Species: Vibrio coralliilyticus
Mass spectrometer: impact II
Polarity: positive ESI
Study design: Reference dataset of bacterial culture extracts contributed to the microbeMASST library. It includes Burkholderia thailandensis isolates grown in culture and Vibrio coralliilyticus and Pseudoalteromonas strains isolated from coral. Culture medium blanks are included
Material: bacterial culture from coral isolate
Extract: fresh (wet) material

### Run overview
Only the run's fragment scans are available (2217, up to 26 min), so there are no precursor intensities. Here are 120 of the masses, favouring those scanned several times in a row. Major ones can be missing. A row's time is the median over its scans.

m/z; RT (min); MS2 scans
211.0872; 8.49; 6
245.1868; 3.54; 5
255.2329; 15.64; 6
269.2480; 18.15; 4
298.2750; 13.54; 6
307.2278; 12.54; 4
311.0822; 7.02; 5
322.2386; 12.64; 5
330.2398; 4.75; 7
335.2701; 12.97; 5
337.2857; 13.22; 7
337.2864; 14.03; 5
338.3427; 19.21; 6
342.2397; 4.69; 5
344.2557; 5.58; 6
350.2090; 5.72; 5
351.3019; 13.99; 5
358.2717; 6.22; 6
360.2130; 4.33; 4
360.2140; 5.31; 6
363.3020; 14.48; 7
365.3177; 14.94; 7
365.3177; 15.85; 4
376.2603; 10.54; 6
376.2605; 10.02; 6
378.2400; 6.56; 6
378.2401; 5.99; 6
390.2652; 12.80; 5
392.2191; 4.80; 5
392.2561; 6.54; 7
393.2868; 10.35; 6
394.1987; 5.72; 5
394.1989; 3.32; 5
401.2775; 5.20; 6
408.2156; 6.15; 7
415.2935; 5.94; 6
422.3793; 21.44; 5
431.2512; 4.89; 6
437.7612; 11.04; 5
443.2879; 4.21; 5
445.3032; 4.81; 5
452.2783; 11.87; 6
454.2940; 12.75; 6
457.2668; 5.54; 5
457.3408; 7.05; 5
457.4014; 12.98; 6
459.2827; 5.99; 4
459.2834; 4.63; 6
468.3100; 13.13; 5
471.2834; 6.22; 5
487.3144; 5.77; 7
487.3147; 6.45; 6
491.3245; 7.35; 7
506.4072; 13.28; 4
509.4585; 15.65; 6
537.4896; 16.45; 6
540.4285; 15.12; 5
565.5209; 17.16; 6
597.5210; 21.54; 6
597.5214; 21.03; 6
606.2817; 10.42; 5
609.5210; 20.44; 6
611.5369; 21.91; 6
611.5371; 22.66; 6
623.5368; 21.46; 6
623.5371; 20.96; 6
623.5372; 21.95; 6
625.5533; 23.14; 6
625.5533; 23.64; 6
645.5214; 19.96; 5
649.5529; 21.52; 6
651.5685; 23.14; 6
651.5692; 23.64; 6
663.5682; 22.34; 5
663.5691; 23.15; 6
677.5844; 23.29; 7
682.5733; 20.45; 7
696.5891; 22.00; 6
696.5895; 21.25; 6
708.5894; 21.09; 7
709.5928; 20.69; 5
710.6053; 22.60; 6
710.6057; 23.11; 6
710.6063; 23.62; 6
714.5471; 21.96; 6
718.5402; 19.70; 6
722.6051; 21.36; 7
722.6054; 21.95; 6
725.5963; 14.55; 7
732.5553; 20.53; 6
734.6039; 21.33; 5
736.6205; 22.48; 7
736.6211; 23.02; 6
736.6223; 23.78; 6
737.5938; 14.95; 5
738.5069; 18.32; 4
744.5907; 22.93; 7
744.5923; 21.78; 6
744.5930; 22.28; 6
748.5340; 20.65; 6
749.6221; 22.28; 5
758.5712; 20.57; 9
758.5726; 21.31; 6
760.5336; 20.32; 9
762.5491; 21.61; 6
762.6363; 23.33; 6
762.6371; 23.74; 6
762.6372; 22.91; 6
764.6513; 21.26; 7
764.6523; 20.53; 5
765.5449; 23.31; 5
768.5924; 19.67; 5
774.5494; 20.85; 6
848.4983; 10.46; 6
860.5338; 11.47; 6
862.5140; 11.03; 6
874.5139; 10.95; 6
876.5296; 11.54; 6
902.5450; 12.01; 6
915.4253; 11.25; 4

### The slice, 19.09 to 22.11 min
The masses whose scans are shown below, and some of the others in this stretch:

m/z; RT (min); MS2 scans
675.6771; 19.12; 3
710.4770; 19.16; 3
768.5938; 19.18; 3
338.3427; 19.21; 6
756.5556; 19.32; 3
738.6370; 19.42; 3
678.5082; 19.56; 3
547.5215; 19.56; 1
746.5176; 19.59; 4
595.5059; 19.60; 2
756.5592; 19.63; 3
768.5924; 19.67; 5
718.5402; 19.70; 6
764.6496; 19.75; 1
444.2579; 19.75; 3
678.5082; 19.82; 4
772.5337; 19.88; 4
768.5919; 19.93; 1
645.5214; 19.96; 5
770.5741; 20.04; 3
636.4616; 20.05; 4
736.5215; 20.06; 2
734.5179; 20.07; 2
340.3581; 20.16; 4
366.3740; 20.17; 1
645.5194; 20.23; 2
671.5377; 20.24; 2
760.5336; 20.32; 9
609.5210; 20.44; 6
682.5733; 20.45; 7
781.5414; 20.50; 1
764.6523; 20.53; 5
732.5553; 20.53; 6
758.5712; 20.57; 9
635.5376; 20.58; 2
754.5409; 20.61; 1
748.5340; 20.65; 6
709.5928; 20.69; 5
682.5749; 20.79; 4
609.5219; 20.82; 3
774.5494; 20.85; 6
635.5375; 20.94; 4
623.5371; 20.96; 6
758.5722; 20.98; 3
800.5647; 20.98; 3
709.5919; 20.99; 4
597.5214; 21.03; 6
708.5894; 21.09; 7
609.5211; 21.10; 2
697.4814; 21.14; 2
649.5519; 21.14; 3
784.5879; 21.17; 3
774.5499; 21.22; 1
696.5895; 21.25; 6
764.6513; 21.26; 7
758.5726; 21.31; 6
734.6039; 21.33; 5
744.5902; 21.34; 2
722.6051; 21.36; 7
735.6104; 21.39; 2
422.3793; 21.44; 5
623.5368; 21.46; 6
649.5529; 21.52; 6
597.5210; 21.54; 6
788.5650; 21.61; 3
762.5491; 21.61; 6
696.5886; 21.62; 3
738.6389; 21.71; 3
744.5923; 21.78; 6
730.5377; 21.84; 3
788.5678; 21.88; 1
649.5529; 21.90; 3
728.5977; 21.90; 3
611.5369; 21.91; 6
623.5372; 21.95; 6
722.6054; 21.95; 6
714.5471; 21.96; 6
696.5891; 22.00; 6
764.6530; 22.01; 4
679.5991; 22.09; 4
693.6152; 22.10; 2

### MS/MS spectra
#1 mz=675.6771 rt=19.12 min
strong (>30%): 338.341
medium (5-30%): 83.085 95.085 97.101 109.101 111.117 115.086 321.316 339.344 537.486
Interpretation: Composition C44H87N2O2+; not identified further. Likely class: Fatty Acyls.
Peak formulas, by exact mass: 338.341 C22H44NO+ | 321.316 C22H41O+ | 115.086 C5H11N2O+ | 111.117 C8H15+ | 109.101 C8H13+ | 97.101 C7H13+ | 95.085 C7H11+ | 83.085 C6H11+

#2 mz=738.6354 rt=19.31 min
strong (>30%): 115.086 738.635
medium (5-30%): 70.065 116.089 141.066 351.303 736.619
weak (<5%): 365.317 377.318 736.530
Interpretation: Fragments with one fitting formula: 141.066 C6H9N2O2+, 115.086 C5H11N2O+, 70.065 C4H8N+.

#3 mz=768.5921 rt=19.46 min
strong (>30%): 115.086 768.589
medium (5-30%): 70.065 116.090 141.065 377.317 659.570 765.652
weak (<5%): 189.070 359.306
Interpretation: Fragments with one fitting formula: 141.065 C6H9N2O2+, 115.086 C5H11N2O+, 70.065 C4H8N+.

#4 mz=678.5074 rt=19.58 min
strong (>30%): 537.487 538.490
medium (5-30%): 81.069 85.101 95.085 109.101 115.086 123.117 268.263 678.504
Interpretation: Level 3: PE 31:0 | C36H72NO8P | [M+H]+.
Peak formulas, by exact mass: 678.504 C36H73NO8P+ (precursor) | 537.487 C34H65O4+ | 268.263 C17H34NO+ | 123.117 C9H15+ | 109.101 C8H13+ | 95.085 C7H11+ | 85.101 C6H13+ | 81.069 C6H9+

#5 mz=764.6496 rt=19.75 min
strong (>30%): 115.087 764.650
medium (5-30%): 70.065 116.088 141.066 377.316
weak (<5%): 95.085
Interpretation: Fragments with one fitting formula: 141.066 C6H9N2O2+, 115.087 C5H11N2O+, 70.065 C4H8N+.

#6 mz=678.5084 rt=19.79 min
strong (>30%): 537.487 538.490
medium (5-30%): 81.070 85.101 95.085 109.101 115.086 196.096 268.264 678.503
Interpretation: phosphatidylethanolamine; PE 31:0; C36H72NO8P; [M+H]+.
Peak formulas, by exact mass: 678.503 C36H73NO8P+ (precursor) | 537.487 C34H65O4+ | 268.264 C17H34NO+ | 196.096 C10H14NO3+ | 109.101 C8H13+ | 95.085 C7H11+ | 85.101 C6H13+ | 81.070 C6H9+

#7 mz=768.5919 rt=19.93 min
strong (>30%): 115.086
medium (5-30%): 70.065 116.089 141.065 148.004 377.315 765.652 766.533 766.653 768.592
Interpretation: Fragments with one fitting formula: 141.065 C6H9N2O2+, 115.086 C5H11N2O+, 70.065 C4H8N+.

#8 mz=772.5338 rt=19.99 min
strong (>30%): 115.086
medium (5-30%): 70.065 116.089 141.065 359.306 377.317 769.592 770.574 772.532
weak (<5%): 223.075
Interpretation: Fragments with one fitting formula: 141.065 C6H9N2O2+, 115.086 C5H11N2O+, 70.065 C4H8N+.

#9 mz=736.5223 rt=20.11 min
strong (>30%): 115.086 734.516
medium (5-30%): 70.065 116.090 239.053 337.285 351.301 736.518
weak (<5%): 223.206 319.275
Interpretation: Fragments with one fitting formula: 115.086 C5H11N2O+, 70.065 C4H8N+.

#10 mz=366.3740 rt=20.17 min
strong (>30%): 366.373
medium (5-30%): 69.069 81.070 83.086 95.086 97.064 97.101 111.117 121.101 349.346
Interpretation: Composition C24H48NO+; not identified further.
Peak formulas, by exact mass: 366.373 C24H48NO+ (precursor) | 349.346 C24H45O+ (loss of NH3) | 121.101 C9H13+ | 111.117 C8H15+ | 97.101 C7H13+ | 97.064 C6H9O+ | 95.086 C7H11+ | 83.086 C6H11+ | 81.070 C6H9+ | 69.069 C5H9+

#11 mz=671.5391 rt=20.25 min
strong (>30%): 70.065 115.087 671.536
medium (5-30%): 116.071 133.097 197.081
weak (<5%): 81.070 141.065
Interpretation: Composition C41H71N2O5+; not identified further.
Peak formulas, by exact mass: 671.536 C41H71N2O5+ (precursor) | 197.081 C10H13O4+ | 133.097 C5H13N2O2+ | 116.071 C5H10NO2+ | 115.087 C5H11N2O+ | 81.070 C6H9+ | 70.065 C4H8N+

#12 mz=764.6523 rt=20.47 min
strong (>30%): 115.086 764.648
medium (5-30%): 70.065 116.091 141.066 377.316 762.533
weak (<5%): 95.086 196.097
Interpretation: Fragments with one fitting formula: 141.066 C6H9N2O2+, 115.086 C5H11N2O+, 70.065 C4H8N+.

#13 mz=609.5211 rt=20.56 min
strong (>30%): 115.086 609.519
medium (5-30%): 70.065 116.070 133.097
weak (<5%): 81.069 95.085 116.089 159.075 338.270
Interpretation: C36H69N2O5+; most likely C36H68N2O5 as [M+H]+. No structure assigned. Likely class: Carboxylic acids and derivatives.
Possible structures for C36H68N2O5 [M+H]+ (probability): CCCCCCC=CCCCCCCCC(=O)OC(CCCCCCC)CCCCCCC(=O)NC(CCCN)C(=O)O, p=15% | CCCCCC=CCCCCCCCC(=O)OC(CCCCCCCC)CCCCCCC(=O)NC(CCCN)C(=O)O, p=4% | CCCCCCC=CCCCCCCCC(=O)OC(CCCCCCCCCCCC)CC(=O)NC(CCCN)C(=O)O (in silico), p=4% | CCCCCCC=CCCCCCCCC(=O)OC(CCCCCCCC)CCCCCC(=O)NC(CCCN)C(=O)O (in silico), p=3% | other, p=74%
Peak formulas, by exact mass: 609.519 C36H69N2O5+ (precursor) | 338.270 C20H36NO3+ | 133.097 C5H13N2O2+ | 116.070 C5H10NO2+ | 115.086 C5H11N2O+ | 70.065 C4H8N+

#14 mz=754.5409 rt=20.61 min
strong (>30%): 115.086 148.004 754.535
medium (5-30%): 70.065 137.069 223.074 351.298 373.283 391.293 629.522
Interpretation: Fragments with one fitting formula: 115.086 C5H11N2O+, 70.065 C4H8N+.

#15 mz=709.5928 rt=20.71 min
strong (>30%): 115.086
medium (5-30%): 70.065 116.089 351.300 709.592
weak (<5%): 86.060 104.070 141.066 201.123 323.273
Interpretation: Ranked ion formulas (unconfirmed): C45H77N2O4+, score 0.08. Fragments with one fitting formula: 115.086 C5H11N2O+, 70.065 C4H8N+.

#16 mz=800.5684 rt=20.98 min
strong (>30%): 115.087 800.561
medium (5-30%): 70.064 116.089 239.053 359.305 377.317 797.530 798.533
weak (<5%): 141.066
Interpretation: Fragments with one fitting formula: 115.087 C5H11N2O+, 70.064 C4H8N+.

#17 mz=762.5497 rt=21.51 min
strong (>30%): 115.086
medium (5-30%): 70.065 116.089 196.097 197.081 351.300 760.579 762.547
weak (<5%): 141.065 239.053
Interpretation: Fragments with one fitting formula: 115.086 C5H11N2O+, 70.065 C4H8N+.

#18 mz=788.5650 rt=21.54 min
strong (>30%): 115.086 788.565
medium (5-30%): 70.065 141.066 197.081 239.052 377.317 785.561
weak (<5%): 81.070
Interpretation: Fragments with one fitting formula: 141.066 C6H9N2O2+, 115.086 C5H11N2O+, 70.065 C4H8N+.

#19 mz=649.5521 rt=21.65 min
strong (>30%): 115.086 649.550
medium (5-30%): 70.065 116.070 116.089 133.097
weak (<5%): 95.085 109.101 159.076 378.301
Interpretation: Tentatively CCCCCCC=CCCCCCCCC(=O)OC(C=CCCCCCCCC)CCCCCCC(=O)NC(CCCN)C(=O)O or a related isomer (C39H72N2O5, [M+H]+). Likely class: Carboxylic acids and derivatives.
Possible structures for C39H72N2O5 [M+H]+ (probability): CCCCCCC=CCCCCCCCC(=O)OC(C=CCCCCCCCC)CCCCCCC(=O)NC(CCCN)C(=O)O, p=28% | other, p=72%
Peak formulas, by exact mass: 649.550 C39H73N2O5+ (precursor) | 378.301 C23H40NO3+ | 133.097 C5H13N2O2+ | 116.070 C5H10NO2+ | 115.086 C5H11N2O+ | 95.085 C7H11+ | 70.065 C4H8N+

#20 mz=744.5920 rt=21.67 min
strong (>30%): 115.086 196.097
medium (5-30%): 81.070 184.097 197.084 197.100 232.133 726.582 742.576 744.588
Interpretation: Fragments with one fitting formula: 115.086 C5H11N2O+, 81.070 C6H9+.

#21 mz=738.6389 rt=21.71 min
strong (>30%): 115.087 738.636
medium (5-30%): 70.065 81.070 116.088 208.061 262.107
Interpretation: Fragments with one fitting formula: 115.087 C5H11N2O+, 81.070 C6H9+, 70.065 C4H8N+.

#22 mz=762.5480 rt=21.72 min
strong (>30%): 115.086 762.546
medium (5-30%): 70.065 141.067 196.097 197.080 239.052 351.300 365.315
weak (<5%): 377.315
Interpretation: Fragments with one fitting formula: 115.086 C5H11N2O+, 70.065 C4H8N+.

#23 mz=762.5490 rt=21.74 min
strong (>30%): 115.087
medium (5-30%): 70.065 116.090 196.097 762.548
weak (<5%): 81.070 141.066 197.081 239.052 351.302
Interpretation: Fragments with one fitting formula: 115.087 C5H11N2O+, 70.065 C4H8N+.

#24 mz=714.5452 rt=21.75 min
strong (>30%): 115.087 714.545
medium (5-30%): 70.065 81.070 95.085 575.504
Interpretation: Fragments with one fitting formula: 115.087 C5H11N2O+, 95.085 C7H11+, 81.070 C6H9+, 70.065 C4H8N+.

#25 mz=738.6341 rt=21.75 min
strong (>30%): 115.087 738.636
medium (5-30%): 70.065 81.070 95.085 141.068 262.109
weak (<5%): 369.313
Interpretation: Fragments with one fitting formula: 115.087 C5H11N2O+, 95.085 C7H11+, 81.070 C6H9+, 70.065 C4H8N+.

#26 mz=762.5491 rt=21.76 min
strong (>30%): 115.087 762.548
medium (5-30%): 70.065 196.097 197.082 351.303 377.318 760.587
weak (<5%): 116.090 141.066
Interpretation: Fragments with one fitting formula: 115.087 C5H11N2O+, 70.065 C4H8N+.

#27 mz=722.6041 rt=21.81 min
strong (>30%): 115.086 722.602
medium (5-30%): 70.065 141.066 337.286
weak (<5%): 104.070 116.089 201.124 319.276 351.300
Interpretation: Fragments with one fitting formula: 141.066 C6H9N2O2+, 115.086 C5H11N2O+, 70.065 C4H8N+.

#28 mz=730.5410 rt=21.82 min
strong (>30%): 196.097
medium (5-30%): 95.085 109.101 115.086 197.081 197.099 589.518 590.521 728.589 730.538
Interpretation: C40H77NO8P+; most likely C40H76NO8P as [M+H]+. No structure assigned. Likely class: Glycerophospholipids.
Peak formulas, by exact mass: 730.538 C40H77NO8P+ (precursor) | 589.518 C38H69O4+ | 197.081 C10H13O4+ | 196.097 C10H14NO3+ | 109.101 C8H13+ | 95.085 C7H11+

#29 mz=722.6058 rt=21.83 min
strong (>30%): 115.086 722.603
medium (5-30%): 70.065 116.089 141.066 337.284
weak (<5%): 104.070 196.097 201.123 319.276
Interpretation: Fragments with one fitting formula: 141.066 C6H9N2O2+, 115.086 C5H11N2O+, 70.065 C4H8N+.

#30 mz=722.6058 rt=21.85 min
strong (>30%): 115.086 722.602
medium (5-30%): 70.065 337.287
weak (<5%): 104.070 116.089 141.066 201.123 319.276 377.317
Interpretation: Ranked ion formulas (unconfirmed): C42H80N3O6+, score 0.44. Fragments with one fitting formula: 115.086 C5H11N2O+, 70.065 C4H8N+.

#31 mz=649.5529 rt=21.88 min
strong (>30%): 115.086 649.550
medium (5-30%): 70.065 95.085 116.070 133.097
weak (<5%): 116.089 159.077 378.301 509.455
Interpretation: Tentatively CCCCCCC=CCCCCCCCC(=O)OC(C=CCCCCCCCC)CCCCCCC(=O)NC(CCCN)C(=O)O or a related isomer (C39H72N2O5, [M+H]+). Likely class: Carboxylic acids and derivatives.
Possible structures for C39H72N2O5 [M+H]+ (probability): CCCCCCC=CCCCCCCCC(=O)OC(C=CCCCCCCCC)CCCCCCC(=O)NC(CCCN)C(=O)O, p=28% | other, p=72%
Peak formulas, by exact mass: 649.550 C39H73N2O5+ (precursor) | 378.301 C23H40NO3+ | 159.077 C6H11N2O3+ | 133.097 C5H13N2O2+ | 116.070 C5H10NO2+ | 115.086 C5H11N2O+ | 95.085 C7H11+ | 70.065 C4H8N+

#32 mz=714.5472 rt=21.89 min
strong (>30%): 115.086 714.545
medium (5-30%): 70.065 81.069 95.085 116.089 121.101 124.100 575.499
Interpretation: Fragments with one fitting formula: 121.101 C9H13+, 115.086 C5H11N2O+, 95.085 C7H11+, 81.069 C6H9+, 70.065 C4H8N+.

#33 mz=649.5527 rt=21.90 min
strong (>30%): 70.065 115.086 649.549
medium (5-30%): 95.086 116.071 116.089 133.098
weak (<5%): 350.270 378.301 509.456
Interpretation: Tentatively CCCCCCC=CCCCCCCCC(=O)OC(C=CCCCCCCCC)CCCCCCC(=O)NC(CCCN)C(=O)O or a related isomer (C39H72N2O5, [M+H]+). Likely class: Carboxylic acids and derivatives.
Possible structures for C39H72N2O5 [M+H]+ (probability): CCCCCCC=CCCCCCCCC(=O)OC(C=CCCCCCCCC)CCCCCCC(=O)NC(CCCN)C(=O)O, p=28% | other, p=72%
Peak formulas, by exact mass: 649.549 C39H73N2O5+ (precursor) | 509.456 C32H61O4+ | 378.301 C23H40NO3+ | 350.270 C21H36NO3+ | 133.098 C5H13N2O2+ | 116.071 C5H10NO2+ | 115.086 C5H11N2O+ | 95.086 C7H11+ | 70.065 C4H8N+

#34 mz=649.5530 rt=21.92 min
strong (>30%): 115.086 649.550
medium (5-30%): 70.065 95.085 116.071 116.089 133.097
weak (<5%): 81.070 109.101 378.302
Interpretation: Tentatively CCCCCCC=CCCCCCCCC(=O)OC(C=CCCCCCCCC)CCCCCCC(=O)NC(CCCN)C(=O)O or a related isomer (C39H72N2O5, [M+H]+). Likely class: Carboxylic acids and derivatives.
Possible structures for C39H72N2O5 [M+H]+ (probability): CCCCCCC=CCCCCCCCC(=O)OC(C=CCCCCCCCC)CCCCCCC(=O)NC(CCCN)C(=O)O, p=28% | other, p=72%
Peak formulas, by exact mass: 649.550 C39H73N2O5+ (precursor) | 133.097 C5H13N2O2+ | 116.071 C5H10NO2+ | 115.086 C5H11N2O+ | 95.085 C7H11+ | 70.065 C4H8N+

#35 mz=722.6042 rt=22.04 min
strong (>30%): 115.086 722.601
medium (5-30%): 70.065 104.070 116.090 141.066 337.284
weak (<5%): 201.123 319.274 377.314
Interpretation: Fragments with one fitting formula: 141.066 C6H9N2O2+, 115.086 C5H11N2O+, 104.070 C4H10NO2+, 70.065 C4H8N+.

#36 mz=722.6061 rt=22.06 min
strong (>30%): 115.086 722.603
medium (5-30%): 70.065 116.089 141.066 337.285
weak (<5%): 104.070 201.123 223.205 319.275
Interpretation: Fragments with one fitting formula: 141.066 C6H9N2O2+, 115.086 C5H11N2O+, 70.065 C4H8N+.

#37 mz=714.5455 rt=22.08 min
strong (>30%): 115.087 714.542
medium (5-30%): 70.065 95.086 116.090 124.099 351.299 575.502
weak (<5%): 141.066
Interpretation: Tentative composition C42H77KNO5+. This ion alone may not settle the call. Much of the strong signal is not assigned to this ion.

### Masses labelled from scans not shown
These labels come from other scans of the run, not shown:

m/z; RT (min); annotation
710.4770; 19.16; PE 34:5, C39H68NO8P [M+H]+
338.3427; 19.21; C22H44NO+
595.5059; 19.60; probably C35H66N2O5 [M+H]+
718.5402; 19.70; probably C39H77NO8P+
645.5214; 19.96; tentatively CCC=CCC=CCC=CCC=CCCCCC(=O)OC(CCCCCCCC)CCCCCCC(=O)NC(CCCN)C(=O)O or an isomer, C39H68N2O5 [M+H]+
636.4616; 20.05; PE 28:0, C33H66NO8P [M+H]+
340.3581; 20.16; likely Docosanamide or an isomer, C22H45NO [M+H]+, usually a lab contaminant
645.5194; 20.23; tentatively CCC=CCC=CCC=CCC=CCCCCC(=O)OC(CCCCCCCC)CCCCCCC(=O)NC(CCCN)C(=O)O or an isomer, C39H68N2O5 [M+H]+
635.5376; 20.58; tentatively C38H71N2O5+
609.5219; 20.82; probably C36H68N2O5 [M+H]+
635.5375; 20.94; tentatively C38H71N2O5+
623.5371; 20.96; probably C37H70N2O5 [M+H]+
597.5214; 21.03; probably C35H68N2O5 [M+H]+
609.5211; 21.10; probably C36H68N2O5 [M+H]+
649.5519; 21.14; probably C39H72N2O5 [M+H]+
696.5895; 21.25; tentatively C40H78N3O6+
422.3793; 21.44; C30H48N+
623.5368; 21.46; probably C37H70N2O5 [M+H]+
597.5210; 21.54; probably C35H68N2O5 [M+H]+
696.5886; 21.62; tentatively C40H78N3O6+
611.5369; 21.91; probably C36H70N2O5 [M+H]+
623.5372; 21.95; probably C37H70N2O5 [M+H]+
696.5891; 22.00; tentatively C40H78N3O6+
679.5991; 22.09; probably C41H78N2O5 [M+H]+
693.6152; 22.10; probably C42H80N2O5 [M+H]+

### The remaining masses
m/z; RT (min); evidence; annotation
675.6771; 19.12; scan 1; C44H87N2O2+
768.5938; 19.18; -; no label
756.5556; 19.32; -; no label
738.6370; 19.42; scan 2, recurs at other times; no label (perhaps background, or a peak's tail)
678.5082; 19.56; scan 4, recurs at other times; PE 31:0, C36H72NO8P [M+H]+ (perhaps background, or a peak's tail)
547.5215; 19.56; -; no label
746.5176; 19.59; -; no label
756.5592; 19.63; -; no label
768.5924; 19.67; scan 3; no label
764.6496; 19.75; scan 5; no label
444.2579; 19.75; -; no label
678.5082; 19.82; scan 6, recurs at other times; PE 31:0, C36H72NO8P [M+H]+ (perhaps background, or a peak's tail)
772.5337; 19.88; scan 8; no label
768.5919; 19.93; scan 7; no label
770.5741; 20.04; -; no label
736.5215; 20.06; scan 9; no label
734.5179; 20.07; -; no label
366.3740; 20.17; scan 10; C24H48NO+
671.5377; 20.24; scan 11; C41H71N2O5+
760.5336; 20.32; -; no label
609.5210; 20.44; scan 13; probably C36H68N2O5 [M+H]+
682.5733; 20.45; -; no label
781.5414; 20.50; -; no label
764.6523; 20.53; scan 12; no label
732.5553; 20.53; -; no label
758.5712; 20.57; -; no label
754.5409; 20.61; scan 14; no label
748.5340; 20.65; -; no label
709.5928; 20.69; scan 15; no label
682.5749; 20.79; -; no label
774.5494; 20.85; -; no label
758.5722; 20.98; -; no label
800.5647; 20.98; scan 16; no label
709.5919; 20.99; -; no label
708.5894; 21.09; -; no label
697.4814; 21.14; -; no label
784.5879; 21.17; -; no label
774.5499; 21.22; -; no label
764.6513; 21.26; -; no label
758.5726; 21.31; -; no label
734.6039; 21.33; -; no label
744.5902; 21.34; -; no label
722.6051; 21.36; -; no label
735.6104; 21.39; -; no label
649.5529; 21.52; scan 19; tentatively CCCCCCC=CCCCCCCCC(=O)OC(C=CCCCCCCCC)CCCCCCC(=O)NC(CCCN)C(=O)O or an isomer, C39H72N2O5 [M+H]+
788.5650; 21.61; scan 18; no label
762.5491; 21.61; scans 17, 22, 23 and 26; no label
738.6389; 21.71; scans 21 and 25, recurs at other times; no label (perhaps background, or a peak's tail)
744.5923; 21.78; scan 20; no label
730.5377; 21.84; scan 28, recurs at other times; probably C40H76NO8P [M+H]+ (perhaps background, or a peak's tail)
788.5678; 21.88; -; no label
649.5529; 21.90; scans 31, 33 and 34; tentatively CCCCCCC=CCCCCCCCC(=O)OC(C=CCCCCCCCC)CCCCCCC(=O)NC(CCCN)C(=O)O or an isomer, C39H72N2O5 [M+H]+
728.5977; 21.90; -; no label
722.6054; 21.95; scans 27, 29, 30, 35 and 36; no label
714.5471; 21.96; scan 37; tentatively C42H77KNO5+ (the spectrum may be mixed)
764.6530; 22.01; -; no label